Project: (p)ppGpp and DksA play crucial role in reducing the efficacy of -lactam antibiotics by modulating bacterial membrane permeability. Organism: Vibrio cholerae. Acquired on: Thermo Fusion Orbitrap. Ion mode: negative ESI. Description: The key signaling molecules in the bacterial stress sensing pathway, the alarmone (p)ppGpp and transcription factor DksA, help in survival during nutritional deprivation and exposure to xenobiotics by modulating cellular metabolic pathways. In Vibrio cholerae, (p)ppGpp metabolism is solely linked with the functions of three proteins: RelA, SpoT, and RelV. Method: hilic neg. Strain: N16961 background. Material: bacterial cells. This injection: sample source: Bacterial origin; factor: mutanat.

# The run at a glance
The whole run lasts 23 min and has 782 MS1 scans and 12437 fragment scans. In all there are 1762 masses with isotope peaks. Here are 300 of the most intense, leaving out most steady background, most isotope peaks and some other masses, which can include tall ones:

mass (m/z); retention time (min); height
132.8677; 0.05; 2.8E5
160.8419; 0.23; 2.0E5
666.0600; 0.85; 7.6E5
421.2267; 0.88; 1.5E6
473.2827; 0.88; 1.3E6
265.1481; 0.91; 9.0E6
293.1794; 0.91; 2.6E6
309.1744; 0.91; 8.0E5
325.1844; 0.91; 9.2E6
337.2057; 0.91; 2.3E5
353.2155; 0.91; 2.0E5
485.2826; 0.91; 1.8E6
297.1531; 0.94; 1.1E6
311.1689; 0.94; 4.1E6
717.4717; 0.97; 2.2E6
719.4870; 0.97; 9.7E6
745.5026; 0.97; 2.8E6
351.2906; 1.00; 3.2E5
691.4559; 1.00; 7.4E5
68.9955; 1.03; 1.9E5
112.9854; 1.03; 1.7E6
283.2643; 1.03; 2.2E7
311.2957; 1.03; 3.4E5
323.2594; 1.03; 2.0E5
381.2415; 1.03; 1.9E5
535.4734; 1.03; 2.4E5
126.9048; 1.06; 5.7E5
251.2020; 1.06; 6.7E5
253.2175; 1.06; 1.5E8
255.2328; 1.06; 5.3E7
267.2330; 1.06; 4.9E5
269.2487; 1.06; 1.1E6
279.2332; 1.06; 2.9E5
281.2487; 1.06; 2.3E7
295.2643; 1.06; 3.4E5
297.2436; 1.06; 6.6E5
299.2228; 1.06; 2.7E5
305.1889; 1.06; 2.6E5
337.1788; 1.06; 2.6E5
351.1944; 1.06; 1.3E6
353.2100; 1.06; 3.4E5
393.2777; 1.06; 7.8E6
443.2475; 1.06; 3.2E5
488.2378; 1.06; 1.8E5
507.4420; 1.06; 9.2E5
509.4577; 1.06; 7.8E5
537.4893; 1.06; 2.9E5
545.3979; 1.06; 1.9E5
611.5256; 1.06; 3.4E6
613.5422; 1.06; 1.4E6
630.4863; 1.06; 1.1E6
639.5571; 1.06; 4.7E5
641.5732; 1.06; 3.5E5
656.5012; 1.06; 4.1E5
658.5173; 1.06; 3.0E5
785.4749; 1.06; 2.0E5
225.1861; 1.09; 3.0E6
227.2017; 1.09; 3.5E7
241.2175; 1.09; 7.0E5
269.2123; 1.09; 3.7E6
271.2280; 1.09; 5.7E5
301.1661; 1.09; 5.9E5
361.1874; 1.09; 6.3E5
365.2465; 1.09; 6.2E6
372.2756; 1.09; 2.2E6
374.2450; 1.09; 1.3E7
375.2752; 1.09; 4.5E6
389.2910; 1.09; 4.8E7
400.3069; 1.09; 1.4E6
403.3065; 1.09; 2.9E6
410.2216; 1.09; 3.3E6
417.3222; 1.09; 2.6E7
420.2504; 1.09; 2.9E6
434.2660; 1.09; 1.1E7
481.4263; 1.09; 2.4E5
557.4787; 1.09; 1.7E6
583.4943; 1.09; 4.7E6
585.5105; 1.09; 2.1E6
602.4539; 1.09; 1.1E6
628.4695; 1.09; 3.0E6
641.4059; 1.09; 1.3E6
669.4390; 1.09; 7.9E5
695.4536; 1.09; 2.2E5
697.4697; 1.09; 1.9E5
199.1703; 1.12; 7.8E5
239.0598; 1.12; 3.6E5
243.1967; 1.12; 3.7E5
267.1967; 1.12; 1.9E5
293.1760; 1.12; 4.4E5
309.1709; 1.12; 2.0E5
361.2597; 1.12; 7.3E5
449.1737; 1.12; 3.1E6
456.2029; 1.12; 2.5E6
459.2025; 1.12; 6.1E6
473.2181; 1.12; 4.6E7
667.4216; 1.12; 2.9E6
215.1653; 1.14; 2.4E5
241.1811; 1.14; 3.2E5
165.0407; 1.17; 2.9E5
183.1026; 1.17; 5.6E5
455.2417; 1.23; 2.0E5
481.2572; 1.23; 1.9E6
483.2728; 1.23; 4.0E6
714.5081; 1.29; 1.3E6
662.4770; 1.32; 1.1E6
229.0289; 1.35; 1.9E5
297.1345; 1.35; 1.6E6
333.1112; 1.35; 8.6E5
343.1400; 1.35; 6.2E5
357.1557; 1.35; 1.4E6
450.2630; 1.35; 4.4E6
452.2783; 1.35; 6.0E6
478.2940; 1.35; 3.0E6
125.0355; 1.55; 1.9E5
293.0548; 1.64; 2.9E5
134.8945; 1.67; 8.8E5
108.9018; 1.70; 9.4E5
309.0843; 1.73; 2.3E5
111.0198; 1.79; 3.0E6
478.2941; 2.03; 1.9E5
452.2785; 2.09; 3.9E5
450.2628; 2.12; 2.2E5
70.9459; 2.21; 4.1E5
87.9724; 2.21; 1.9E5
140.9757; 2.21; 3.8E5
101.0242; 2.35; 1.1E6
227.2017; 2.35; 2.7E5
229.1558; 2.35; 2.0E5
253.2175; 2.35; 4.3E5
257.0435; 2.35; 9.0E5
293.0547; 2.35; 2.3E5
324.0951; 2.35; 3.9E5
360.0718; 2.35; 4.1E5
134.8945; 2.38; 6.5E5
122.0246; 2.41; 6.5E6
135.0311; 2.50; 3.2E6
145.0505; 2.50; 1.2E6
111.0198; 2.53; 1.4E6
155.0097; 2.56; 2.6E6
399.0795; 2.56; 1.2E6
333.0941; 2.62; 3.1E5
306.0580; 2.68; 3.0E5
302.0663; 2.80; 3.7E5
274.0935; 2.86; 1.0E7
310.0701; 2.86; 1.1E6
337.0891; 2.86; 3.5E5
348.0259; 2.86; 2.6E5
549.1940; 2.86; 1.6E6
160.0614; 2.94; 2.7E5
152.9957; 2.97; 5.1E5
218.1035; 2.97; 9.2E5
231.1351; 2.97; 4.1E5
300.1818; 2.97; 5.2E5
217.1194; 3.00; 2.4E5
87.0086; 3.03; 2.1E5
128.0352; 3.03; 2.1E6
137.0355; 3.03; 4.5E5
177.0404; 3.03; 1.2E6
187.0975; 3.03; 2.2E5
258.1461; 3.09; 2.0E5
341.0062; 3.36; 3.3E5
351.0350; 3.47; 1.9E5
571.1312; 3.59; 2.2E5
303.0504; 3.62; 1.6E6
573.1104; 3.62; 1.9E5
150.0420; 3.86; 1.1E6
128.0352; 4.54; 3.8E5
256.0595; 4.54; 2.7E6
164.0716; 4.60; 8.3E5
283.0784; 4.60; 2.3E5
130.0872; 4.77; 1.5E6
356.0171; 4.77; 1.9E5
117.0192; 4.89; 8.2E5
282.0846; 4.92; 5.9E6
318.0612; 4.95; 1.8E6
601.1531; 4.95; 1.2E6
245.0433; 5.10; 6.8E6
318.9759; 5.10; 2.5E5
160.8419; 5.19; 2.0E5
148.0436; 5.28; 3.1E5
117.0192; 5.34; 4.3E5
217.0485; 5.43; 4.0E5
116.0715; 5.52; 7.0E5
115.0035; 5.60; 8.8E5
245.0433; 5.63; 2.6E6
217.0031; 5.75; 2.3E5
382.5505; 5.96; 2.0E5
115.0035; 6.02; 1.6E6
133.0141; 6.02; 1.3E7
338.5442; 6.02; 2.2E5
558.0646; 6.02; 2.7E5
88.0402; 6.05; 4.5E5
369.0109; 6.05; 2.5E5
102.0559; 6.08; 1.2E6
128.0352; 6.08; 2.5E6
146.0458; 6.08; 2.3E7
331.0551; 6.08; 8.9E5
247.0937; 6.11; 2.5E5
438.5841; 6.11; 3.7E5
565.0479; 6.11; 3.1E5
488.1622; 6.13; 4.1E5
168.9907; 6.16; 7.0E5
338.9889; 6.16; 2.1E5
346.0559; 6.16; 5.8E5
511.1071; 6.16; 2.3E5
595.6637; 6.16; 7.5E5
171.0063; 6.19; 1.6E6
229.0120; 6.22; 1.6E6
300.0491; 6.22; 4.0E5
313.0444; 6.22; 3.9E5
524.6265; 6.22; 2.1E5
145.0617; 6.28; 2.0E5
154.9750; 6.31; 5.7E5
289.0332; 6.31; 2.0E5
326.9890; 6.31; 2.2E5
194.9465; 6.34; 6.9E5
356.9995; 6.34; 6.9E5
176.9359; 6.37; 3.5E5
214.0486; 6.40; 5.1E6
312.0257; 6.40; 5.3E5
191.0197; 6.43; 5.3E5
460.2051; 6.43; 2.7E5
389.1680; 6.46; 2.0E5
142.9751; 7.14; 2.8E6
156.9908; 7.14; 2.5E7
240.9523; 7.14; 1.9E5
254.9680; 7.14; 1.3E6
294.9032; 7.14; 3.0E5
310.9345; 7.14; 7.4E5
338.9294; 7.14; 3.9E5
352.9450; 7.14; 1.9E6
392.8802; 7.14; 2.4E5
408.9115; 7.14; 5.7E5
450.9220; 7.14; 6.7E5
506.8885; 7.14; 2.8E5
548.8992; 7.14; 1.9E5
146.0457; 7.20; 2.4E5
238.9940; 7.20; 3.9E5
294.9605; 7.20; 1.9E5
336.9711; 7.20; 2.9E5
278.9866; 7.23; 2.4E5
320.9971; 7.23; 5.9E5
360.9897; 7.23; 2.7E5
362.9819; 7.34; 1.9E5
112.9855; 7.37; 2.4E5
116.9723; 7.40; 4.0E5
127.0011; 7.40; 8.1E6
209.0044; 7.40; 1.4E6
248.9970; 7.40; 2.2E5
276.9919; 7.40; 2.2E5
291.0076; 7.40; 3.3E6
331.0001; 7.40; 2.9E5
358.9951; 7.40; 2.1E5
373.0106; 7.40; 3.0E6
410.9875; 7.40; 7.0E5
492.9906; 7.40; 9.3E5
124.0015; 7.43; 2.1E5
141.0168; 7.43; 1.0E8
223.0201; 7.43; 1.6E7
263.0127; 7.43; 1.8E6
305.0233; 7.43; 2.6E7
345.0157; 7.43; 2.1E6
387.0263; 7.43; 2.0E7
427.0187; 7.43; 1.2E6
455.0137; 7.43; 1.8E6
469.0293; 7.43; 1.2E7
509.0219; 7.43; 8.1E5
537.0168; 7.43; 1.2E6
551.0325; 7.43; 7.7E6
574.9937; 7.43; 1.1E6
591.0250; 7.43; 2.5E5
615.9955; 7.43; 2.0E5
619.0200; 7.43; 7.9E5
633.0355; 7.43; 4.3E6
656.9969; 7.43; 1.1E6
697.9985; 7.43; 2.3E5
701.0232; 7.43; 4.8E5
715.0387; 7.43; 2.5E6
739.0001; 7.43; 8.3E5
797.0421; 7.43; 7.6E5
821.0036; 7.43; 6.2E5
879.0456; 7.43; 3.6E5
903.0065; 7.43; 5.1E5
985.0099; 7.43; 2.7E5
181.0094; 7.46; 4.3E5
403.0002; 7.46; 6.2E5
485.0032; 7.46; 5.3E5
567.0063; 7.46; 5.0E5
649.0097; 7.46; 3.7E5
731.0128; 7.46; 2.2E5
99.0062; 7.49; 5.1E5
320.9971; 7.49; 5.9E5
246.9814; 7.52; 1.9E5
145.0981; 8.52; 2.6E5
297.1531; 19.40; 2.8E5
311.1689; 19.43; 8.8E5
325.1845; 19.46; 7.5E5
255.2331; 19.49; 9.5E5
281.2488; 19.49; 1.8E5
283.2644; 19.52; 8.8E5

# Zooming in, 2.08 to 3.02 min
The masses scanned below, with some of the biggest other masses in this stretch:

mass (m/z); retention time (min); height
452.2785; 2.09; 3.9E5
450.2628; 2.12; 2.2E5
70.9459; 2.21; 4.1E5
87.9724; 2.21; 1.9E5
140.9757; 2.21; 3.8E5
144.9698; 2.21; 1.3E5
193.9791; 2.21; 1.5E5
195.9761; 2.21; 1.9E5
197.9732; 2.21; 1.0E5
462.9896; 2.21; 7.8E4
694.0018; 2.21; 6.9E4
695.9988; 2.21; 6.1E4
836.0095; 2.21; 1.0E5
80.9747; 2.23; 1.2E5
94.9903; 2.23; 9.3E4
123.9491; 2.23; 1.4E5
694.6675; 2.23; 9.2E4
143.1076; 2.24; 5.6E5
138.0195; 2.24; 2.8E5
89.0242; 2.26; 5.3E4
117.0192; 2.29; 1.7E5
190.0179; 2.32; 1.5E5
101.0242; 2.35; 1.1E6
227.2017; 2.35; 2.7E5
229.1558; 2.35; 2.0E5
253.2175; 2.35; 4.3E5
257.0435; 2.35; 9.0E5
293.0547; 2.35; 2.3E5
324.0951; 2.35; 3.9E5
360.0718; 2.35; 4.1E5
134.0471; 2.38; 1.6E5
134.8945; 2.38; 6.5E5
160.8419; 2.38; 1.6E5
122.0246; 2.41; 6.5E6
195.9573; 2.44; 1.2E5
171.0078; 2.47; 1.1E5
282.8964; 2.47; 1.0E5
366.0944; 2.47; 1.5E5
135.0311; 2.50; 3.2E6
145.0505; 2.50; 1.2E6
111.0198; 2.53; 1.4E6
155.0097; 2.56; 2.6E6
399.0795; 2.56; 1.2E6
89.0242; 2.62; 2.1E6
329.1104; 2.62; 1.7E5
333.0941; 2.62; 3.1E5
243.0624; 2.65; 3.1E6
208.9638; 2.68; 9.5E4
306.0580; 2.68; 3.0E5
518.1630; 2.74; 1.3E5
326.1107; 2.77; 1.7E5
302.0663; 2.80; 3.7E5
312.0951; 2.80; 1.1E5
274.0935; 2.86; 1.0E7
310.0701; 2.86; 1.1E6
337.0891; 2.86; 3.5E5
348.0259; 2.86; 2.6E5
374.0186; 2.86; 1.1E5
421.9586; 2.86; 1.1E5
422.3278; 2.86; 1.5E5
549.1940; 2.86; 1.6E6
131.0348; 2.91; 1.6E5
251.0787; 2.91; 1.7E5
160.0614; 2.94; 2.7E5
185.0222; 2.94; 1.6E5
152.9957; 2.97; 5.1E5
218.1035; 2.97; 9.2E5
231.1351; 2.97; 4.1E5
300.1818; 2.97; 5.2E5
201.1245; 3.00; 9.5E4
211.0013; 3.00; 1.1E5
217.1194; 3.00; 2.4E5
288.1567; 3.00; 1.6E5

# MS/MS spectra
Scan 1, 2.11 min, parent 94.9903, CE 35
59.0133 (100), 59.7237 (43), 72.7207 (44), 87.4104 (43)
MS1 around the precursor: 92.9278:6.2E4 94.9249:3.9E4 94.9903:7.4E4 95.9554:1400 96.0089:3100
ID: The ion is C2H4ClO2-. A better scan would help confirm this.

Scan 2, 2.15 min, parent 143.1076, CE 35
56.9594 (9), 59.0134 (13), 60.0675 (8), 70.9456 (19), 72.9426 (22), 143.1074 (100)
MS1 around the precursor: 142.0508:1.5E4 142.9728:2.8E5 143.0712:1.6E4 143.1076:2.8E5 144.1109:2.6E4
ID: Ion formula probably C8H15O2-. The spectrum may be mixed.

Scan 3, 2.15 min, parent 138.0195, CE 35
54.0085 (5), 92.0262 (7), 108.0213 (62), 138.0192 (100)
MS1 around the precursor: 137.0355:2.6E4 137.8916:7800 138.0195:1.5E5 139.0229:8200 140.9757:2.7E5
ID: Likely formula C6H5NO3 ([M-H]-, ion C6H4NO3-).

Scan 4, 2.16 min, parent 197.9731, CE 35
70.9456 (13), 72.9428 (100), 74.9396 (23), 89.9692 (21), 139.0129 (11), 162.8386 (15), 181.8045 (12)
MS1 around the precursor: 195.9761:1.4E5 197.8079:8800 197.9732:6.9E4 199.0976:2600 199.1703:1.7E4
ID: Likely inorganic or metal-containing ion.

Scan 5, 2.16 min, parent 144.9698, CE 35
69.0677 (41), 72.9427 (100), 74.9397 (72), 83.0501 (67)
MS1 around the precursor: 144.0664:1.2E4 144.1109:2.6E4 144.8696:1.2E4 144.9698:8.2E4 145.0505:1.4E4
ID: Likely inorganic or metal-containing ion.

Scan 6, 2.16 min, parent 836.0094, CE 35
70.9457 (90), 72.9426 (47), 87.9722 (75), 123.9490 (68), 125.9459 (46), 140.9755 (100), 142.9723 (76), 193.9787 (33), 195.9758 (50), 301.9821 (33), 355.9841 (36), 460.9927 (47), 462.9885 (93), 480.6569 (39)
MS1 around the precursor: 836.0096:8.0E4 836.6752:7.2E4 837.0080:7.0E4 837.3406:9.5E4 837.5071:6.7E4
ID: Likely multiply charged ion. This ion alone may not settle the call. The spectrum may be mixed.

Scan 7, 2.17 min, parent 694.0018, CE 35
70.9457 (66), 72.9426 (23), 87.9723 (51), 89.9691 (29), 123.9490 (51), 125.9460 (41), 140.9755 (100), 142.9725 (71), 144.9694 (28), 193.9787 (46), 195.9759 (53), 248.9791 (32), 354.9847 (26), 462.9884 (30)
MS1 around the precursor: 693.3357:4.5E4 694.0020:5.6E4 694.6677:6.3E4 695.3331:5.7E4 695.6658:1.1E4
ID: Likely inorganic or metal-containing ion. The spectrum may be mixed.

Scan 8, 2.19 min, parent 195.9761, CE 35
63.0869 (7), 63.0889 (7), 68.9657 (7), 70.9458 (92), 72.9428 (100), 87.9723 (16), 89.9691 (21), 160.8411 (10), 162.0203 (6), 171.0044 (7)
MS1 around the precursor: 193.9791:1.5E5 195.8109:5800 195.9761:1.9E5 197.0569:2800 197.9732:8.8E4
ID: Likely inorganic or metal-containing ion.

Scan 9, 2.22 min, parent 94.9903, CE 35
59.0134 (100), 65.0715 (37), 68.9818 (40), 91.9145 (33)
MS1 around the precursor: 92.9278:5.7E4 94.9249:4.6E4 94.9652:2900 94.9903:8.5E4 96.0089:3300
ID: The ion is C2H4ClO2-. A better scan would help confirm this.

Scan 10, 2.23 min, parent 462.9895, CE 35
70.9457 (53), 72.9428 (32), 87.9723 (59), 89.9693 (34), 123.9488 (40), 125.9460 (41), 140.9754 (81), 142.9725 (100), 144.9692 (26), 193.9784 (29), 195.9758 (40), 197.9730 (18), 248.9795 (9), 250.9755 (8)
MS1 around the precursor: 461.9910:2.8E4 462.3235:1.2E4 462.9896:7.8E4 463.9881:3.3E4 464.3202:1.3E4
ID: Likely inorganic or metal-containing ion.

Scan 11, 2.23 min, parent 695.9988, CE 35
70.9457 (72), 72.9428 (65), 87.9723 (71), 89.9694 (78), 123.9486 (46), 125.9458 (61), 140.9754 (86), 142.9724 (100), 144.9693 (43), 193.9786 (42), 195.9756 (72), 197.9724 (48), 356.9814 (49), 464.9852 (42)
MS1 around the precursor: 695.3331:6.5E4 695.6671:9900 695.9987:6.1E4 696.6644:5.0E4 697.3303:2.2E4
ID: Likely inorganic or metal-containing ion. The spectrum may be mixed.

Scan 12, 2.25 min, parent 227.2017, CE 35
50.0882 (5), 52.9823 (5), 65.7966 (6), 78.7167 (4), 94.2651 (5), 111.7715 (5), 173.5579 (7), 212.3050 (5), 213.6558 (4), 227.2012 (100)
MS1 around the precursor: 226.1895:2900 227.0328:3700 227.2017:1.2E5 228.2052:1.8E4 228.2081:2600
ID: Ion formula probably C14H27O2-. A better scan would help confirm this.

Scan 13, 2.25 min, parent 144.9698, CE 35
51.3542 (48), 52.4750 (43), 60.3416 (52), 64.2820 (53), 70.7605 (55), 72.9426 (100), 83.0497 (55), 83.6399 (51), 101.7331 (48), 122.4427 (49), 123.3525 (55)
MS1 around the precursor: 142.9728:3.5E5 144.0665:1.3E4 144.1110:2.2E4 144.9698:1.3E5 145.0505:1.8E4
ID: Likely inorganic or metal-containing ion. A better scan would help confirm this.

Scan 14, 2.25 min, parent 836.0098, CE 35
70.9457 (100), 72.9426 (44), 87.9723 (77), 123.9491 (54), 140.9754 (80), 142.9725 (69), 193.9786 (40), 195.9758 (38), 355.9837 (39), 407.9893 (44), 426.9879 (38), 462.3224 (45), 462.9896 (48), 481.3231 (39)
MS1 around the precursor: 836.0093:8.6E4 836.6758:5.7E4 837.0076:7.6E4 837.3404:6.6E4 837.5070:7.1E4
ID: Likely multiply charged ion. This ion alone may not settle the call. The spectrum may be mixed.

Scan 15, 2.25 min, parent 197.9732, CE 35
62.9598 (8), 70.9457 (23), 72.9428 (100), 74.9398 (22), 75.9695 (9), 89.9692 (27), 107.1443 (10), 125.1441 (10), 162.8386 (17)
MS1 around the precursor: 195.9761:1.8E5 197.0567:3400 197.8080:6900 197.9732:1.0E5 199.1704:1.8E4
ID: Likely inorganic or metal-containing ion.

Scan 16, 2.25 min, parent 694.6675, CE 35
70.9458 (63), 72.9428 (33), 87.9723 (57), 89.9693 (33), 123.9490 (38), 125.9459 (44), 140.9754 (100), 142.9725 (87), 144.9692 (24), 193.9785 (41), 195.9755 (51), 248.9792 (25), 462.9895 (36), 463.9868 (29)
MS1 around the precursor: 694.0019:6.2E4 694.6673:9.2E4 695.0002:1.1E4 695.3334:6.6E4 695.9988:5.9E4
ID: Likely inorganic or metal-containing ion. The spectrum may be mixed.

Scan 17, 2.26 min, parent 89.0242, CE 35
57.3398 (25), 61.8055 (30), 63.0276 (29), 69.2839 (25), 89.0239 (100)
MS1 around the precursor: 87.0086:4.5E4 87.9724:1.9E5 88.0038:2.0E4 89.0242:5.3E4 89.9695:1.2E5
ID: Ion formula probably C3H5O3-. A better scan would help confirm this. Much of the strong signal is not assigned to this ion.

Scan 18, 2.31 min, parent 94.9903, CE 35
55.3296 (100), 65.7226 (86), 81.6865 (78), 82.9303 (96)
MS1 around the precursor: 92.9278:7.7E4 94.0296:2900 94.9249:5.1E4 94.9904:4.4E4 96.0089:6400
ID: Ion formula probably CH4O3P-. A better scan would help confirm this. Much of the strong signal is not assigned to this ion. The spectrum may be mixed.

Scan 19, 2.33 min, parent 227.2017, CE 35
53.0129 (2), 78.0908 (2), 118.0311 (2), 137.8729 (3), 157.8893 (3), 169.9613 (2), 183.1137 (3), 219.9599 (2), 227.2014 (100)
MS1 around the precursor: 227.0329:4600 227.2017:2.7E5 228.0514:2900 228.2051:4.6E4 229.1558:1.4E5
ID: Ion formula probably C14H27O2-.

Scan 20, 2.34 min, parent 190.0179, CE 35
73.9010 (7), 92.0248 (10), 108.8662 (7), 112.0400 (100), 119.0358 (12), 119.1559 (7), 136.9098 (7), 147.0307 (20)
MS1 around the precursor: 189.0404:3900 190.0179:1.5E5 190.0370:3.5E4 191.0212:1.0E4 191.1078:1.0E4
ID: Likely formula C6H9NO4S ([M-H]-, ion C6H8NO4S-). Class: Carboxylic acids and derivatives.
Annotated peaks: 112.0400: C5H6NO2- (CH2O2S lost)
Chance of each structure for C6H9NO4S [M-H]-: 0.07 2-(2-oxopropanoylamino)-3-sulfanylpropanoic acid, CC(=O)C(=O)NC(CS)C(=O)O (in silico); 0.06 2-methyl-1,3-thiazolidine-2,4-dicarboxylic acid, CC1(C(=O)O)NC(C(=O)O)CS1; 0.87 other

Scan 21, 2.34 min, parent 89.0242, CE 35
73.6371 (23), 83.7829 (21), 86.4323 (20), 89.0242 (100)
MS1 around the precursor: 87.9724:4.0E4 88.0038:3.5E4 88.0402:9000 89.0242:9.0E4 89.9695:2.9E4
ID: Ion formula probably C3H5O3-. A better scan would help confirm this.

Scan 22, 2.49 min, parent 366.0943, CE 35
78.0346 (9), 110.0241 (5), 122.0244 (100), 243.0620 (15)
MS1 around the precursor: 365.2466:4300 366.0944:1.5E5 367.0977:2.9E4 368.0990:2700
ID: Best formula C15H17N3O8 as [M-H]-; not identified further.
Annotated peaks: 78.0346: C5H4N-; 110.0241: C5H4NO2-; 122.0244: C6H4NO2-; 243.0620: C9H11N2O6-

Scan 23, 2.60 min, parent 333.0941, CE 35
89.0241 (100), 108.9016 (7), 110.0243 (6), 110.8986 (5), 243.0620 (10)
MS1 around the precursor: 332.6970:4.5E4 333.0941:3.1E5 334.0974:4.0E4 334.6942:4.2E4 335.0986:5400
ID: Ion formula probably C12H17N2O9-.
Annotated peaks: 89.0241: C3H5O3-; 110.0243: C5H4NO2-; 243.0620: C9H11N2O6- (C3H6O3 lost)

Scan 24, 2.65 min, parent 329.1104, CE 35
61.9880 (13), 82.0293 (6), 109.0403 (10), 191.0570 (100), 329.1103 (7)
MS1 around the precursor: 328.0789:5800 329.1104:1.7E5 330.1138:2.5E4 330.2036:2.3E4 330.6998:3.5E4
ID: Formula only (level 4): ion C12H17N4O7-; adduct uncertain.
Annotated peaks: 82.0293: C4H4NO-; 109.0403: C5H5N2O-; 191.0570: C8H7N4O2-; 329.1103: C12H17N4O7- precursor

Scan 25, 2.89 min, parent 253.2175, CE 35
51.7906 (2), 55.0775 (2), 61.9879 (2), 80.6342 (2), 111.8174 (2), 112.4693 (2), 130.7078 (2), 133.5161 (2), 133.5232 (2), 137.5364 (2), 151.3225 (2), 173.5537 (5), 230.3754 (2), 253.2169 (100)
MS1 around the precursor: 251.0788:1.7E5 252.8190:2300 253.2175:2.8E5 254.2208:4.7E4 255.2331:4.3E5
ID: Ion formula probably C16H29O2-. A better scan would help confirm this.

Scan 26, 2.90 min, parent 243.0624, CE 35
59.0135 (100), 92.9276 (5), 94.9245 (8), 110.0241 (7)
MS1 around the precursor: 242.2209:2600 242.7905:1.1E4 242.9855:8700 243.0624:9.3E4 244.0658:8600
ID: Likely formula C9H12N2O6 ([M-H]-, ion C9H11N2O6-).
Annotated peaks: 59.0135: C2H3O2-; 110.0241: C5H4NO2-
Chance of each structure for C9H12N2O6 [M-H]-: 0.35 Pseudouridine, O=c1[nH]cc(C2OC(CO)C(O)C2O)c(=O)[nH]1; 0.04 O=c1cc(C2OC(CO)C(O)C2O)[nH]c(=O)[nH]1; 0.61 other

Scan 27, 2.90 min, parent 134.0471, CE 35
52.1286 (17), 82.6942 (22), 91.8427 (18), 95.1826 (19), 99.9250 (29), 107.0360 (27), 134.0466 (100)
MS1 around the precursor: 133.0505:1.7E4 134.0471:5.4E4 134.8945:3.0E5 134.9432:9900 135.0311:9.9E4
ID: The ion is C5H4N5-.

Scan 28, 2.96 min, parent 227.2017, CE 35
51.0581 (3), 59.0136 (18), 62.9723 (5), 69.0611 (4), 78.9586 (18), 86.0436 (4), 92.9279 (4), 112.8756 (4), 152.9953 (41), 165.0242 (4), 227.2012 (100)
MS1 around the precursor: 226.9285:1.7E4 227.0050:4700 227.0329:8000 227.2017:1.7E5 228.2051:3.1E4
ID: Likely formula C14H28O2 ([M-H]-, ion C14H27O2-).

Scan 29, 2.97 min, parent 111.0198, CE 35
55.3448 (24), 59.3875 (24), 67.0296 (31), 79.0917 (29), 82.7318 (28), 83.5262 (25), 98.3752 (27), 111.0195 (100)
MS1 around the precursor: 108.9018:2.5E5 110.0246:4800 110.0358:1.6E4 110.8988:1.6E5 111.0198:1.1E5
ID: The ion is C4H3N2O2-. A better scan would help confirm this. The spectrum may be mixed.

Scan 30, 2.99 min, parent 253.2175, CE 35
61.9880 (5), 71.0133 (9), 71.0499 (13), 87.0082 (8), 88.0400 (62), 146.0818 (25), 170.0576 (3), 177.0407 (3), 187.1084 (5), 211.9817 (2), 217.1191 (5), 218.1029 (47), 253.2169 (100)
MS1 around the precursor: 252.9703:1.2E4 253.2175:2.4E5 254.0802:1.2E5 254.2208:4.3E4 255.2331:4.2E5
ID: The ion is C16H29O2-. Much of the strong signal is not assigned to this ion.

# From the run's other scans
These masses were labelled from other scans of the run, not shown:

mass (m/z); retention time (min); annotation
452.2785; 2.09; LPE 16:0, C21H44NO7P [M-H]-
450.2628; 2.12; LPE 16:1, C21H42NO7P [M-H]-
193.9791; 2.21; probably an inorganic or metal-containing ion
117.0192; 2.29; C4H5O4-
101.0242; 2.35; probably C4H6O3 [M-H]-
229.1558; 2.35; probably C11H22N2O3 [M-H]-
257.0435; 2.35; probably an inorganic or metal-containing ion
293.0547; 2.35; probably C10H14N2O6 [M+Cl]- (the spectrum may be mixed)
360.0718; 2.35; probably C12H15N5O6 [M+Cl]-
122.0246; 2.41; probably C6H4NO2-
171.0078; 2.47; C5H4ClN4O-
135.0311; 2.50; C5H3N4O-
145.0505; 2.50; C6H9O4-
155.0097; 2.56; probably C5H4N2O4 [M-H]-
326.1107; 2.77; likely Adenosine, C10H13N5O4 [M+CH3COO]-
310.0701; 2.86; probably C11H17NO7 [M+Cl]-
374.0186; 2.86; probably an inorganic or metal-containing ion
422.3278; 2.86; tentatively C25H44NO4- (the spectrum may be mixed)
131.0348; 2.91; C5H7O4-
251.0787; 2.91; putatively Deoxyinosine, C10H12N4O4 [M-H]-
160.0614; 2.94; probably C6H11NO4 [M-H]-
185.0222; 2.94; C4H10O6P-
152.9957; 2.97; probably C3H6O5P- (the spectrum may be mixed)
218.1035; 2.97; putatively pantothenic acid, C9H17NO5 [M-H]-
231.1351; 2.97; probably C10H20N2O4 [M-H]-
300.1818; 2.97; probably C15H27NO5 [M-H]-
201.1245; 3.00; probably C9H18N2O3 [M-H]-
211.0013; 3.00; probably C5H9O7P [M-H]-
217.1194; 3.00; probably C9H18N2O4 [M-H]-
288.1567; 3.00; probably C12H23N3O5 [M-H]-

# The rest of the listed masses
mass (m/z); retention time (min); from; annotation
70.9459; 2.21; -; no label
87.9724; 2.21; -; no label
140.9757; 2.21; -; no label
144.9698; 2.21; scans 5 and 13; probably an inorganic or metal-containing ion
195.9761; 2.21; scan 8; probably an inorganic or metal-containing ion
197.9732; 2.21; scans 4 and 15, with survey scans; probably an isotope peak of 195.9761
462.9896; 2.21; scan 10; probably an inorganic or metal-containing ion
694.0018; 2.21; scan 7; probably an inorganic or metal-containing ion
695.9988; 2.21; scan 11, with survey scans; probably an isotope peak of 694.0018
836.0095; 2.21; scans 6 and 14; probably a multiply charged ion
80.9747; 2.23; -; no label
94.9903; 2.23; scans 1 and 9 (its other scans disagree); probably C2H4ClO2-
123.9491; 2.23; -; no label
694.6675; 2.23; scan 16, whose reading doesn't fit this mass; no label
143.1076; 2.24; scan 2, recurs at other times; tentatively C8H15O2- (the spectrum may be mixed) (perhaps background, or a peak's tail)
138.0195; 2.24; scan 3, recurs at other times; probably C6H5NO3 [M-H]- (perhaps background, or a peak's tail)
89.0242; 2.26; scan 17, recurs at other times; tentatively C3H5O3- (the spectrum may be mixed) (perhaps background, or a peak's tail)
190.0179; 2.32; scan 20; probably C6H9NO4S [M-H]-
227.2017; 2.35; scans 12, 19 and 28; probably C14H28O2 [M-H]-
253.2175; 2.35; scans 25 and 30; tentatively C16H29O2-
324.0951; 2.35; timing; probably [M-H]- of the molecule that gives 360.0718 (C12H15N5O6)
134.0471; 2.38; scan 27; probably C5H4N5-
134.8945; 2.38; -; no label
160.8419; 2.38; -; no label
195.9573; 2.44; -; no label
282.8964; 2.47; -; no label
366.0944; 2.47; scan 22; probably C15H17N3O8 [M-H]-
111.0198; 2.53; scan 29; probably C4H3N2O2- (the spectrum may be mixed)
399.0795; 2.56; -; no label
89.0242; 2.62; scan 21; tentatively C3H5O3-
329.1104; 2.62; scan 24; C12H17N4O7-
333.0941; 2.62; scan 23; tentatively C12H17N2O9-
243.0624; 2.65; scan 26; probably C9H12N2O6 [M-H]-
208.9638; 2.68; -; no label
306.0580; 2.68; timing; probably [M+NO3]- of the molecule that gives 243.0624 (C9H12N2O6)
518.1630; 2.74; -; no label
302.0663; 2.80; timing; probably [M+Cl]- of the molecule that gives 326.1107 (likely Adenosine)
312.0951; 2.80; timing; probably [M+HCOO]- of the molecule that gives 326.1107 (likely Adenosine)
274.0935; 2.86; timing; probably [M-H]- of the molecule that gives 310.0701 (C11H17NO7)
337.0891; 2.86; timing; probably [M+NO3]- of the molecule that gives 310.0701 (C11H17NO7)
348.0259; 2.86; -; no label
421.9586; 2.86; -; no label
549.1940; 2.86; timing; probably [2M-H]- of the molecule that gives 310.0701 (C11H17NO7)

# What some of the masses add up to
- At 2.35 min, 2 masses probably come from one molecule, C12H15N5O6: 360.0718 [M+Cl]- and 324.0951 [M-H]-.
- At 2.65 min, 2 masses probably come from one molecule, C9H12N2O6: 243.0624 [M-H]- and 306.0580 [M+NO3]-.
- At 2.77 min, 3 masses probably come from one molecule, likely Adenosine (C10H13N5O4): 326.1107 [M+CH3COO]-, 312.0951 [M+HCOO]- and 302.0663 [M+Cl]-.
- At 2.86 min, 4 masses probably come from one molecule, C11H17NO7: 310.0701 [M+Cl]-, 274.0935 [M-H]-, 337.0891 [M+NO3]- and 549.1940 [2M-H]-.